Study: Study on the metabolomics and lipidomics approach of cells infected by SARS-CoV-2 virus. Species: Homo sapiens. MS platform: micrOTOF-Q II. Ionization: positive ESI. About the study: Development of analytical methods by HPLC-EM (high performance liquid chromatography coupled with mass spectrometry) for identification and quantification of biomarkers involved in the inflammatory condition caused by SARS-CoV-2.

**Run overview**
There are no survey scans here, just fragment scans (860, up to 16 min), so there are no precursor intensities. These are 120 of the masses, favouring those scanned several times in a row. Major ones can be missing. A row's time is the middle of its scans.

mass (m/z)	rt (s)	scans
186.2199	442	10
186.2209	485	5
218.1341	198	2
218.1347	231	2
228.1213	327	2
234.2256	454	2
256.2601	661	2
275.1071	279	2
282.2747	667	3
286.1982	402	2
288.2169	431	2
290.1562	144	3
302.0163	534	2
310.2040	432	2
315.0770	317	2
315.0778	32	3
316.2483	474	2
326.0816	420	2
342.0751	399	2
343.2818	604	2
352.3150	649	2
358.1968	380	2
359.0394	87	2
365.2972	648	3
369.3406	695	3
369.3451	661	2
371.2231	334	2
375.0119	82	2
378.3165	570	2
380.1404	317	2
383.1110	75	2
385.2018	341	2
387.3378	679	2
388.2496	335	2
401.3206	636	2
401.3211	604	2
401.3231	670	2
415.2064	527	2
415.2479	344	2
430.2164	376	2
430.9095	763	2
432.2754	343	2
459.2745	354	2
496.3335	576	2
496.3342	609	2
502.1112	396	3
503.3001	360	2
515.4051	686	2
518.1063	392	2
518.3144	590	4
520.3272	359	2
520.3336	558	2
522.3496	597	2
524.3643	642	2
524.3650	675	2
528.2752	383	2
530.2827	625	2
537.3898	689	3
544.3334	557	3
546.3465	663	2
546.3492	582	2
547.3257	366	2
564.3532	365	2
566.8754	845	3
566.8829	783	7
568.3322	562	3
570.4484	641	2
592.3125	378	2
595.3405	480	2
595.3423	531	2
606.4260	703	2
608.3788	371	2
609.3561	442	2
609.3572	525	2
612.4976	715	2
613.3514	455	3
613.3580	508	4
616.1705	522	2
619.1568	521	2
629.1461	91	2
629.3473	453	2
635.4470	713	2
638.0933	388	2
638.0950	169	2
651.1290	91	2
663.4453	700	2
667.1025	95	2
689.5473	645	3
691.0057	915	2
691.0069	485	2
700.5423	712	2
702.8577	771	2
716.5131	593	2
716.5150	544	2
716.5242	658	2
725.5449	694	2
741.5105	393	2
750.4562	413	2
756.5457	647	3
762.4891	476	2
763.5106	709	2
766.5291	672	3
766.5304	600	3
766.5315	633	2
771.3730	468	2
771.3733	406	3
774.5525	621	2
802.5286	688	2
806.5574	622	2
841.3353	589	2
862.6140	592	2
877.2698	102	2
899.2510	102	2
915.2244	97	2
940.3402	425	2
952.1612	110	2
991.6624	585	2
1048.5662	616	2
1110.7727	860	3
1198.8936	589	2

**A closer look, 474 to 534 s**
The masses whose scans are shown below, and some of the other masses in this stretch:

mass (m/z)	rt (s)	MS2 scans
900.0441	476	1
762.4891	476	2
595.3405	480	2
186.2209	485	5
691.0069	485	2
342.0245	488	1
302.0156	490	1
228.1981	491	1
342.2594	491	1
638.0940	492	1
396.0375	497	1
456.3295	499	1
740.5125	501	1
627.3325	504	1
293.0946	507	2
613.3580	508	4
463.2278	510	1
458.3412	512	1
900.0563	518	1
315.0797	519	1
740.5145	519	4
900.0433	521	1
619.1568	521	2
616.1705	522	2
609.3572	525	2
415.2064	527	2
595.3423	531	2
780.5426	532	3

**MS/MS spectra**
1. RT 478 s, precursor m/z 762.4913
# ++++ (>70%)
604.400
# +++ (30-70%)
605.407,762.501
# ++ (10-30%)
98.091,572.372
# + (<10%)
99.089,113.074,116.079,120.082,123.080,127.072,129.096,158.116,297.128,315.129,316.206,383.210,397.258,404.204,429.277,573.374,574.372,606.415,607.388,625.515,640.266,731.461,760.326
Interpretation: Tentative composition C39H72NO13+. (p = 0.84).
Fragment ions:
762.501: precursor
606.415: C31H60NO10+
604.400: C31H58NO10+
158.116: C8H16NO2+

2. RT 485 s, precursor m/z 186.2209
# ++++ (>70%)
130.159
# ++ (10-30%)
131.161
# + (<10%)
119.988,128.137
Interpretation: Tentative composition C12H28N+. This scan alone may not settle the call. (p = 0.79).
Fragment ions:
130.159: C8H20N+

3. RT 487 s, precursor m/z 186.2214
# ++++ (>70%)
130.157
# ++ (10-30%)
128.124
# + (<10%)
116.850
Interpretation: Tentative composition C12H28N+. This scan alone may not settle the call. (p = 0.84).
Fragment ions:
130.157: C8H20N+

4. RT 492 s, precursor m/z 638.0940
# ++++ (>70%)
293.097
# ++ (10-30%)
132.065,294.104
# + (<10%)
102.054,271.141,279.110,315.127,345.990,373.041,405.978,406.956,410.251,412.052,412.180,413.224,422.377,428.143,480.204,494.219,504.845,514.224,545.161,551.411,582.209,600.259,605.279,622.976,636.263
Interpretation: Low-mass fragments fit 132.065 C5H10NO3+, 102.054 C4H8NO2+. No formula scored well. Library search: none.

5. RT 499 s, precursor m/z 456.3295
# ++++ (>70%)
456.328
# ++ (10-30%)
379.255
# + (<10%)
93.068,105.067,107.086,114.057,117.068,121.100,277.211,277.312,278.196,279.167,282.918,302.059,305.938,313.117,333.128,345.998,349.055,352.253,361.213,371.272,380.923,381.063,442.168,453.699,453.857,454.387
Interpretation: Low-mass fragments fit 121.100 C9H13+, 117.068 C9H9+, 107.086 C8H11+. No formula scored well. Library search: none.

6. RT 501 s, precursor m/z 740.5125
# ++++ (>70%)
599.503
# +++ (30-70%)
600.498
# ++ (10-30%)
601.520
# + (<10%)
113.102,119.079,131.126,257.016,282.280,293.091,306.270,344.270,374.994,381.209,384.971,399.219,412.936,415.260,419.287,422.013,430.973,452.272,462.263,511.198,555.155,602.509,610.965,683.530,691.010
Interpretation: Lipid: PE 36:4 (C41H74NO8P, [M+H]+).
Fragment ions:
602.509: C38H68NO4+
600.498: C38H66NO4+
599.503: C39H67O4+
293.091: C15H18O4P+

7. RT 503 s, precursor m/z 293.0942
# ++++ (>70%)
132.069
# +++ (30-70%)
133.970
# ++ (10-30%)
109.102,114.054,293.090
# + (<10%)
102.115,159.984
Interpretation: Tentative composition C10H17N2O8+. This scan alone may not settle the call.

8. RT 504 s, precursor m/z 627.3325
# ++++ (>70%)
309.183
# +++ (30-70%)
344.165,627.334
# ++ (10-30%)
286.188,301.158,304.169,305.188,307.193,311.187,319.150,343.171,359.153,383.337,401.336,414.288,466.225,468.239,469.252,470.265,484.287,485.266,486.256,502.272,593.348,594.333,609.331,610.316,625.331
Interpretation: Precursor loses H2S to 593.348. No formula scored well. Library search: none.

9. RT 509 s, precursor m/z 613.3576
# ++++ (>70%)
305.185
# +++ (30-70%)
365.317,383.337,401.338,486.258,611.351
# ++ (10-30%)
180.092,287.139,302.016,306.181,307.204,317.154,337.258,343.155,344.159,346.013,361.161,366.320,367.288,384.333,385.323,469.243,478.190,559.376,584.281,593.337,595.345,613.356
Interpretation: Formula candidates: C30H53N4O7S+, score 0.12. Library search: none.

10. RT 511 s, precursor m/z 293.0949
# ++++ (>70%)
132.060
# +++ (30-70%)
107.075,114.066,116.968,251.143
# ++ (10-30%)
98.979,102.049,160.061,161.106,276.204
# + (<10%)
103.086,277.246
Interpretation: Tentative composition C10H17N2O8+. Much of the strong signal is not assigned to this ion.

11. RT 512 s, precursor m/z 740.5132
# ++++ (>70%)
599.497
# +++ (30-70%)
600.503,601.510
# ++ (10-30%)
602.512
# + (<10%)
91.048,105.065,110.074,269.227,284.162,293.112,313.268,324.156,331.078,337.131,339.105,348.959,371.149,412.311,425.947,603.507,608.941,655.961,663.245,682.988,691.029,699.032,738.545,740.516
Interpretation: phosphatidylethanolamine; PE 36:4; C41H74NO8P; [M+H]+. Sum composition; the individual chains are not resolved.
Fragment ions:
740.516: precursor
599.497: C39H67O4+
293.112: C12H22O6P+

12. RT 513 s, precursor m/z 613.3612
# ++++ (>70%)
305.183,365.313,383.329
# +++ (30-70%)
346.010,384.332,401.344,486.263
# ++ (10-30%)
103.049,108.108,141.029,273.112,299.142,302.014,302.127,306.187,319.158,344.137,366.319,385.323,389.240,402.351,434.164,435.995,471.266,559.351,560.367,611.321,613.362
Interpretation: Low-mass fragments fit 141.029 C5H5N2O3+, 103.049 C3H7N2O2+. No formula scored well. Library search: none.

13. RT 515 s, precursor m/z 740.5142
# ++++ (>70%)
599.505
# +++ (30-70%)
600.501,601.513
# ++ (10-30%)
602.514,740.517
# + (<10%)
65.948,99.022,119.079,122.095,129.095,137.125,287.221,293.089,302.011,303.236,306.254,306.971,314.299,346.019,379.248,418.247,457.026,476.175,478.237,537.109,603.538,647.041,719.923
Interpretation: [M+H]+ of PE 36:4, C41H74NO8P (rule-based lipid annotation).
Fragment ions:
740.517: precursor
601.513: C39H69O4+

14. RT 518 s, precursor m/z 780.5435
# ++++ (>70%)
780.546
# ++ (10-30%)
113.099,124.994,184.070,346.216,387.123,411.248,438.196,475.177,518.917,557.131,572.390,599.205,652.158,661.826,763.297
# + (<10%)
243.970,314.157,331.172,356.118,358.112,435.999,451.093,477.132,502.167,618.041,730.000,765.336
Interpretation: Tentative composition C44H79NO8P+. This scan alone may not settle the call.

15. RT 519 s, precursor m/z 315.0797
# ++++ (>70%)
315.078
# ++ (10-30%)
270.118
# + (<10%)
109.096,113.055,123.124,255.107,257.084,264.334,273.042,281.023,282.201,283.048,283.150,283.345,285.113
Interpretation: Tentative composition C10H16N2NaO8+. Another ion of the same compound would help confirm this.

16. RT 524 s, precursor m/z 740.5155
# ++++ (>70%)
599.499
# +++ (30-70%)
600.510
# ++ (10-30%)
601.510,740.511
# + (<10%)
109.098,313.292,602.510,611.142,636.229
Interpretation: phosphatidylethanolamine; PE 36:4; C41H74NO8P; [M+H]+.
Fragment ions:
740.511: precursor
600.510: C35H71NO4P+
599.499: C39H67O4+

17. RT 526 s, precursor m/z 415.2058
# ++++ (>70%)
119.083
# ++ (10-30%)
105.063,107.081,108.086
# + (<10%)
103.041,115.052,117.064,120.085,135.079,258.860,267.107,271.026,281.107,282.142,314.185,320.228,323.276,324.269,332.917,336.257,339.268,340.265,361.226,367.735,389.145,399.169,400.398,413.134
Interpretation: The ion is C22H32NaO6+. (p = 0.98).
Fragment ions:
135.079: C9H11O+

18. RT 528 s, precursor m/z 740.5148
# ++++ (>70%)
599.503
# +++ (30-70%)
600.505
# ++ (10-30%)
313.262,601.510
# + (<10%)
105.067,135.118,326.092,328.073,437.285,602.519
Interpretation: PE 36:4, C41H74NO8P, [M+H]+; phosphatidylethanolamine by its class-specific fragments.
Fragment ions:
599.503: C39H67O4+

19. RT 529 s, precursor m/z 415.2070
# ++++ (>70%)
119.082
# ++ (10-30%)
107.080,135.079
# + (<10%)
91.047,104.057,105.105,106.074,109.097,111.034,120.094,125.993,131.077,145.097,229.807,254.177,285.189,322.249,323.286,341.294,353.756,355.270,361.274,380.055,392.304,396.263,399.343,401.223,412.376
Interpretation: The ion is C22H32NaO6+. (p = 0.95).
Fragment ions:
135.079: C9H11O+

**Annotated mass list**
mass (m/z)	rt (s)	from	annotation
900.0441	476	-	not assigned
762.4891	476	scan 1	tentatively C39H72NO13+
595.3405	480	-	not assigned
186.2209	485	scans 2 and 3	tentatively C12H28N+
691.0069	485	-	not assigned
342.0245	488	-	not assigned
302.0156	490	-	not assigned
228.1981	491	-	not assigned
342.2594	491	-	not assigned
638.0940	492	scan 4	not assigned
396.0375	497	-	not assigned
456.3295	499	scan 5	not assigned
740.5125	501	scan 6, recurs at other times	PE 36:4, C41H74NO8P [M+H]+ (perhaps background, or a peak's tail)
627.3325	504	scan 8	not assigned
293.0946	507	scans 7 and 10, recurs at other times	tentatively C10H17N2O8+ (perhaps background, or a peak's tail)
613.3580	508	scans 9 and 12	not assigned
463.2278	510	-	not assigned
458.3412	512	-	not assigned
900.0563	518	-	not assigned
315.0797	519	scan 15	tentatively C10H16N2NaO8+
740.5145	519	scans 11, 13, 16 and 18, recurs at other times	PE 36:4, C41H74NO8P [M+H]+ (perhaps background, or a peak's tail)
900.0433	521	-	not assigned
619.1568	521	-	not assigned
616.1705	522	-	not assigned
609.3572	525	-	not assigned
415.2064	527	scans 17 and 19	C22H32NaO6+
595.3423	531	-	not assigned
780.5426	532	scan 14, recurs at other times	tentatively C44H79NO8P+ (perhaps background, or a peak's tail)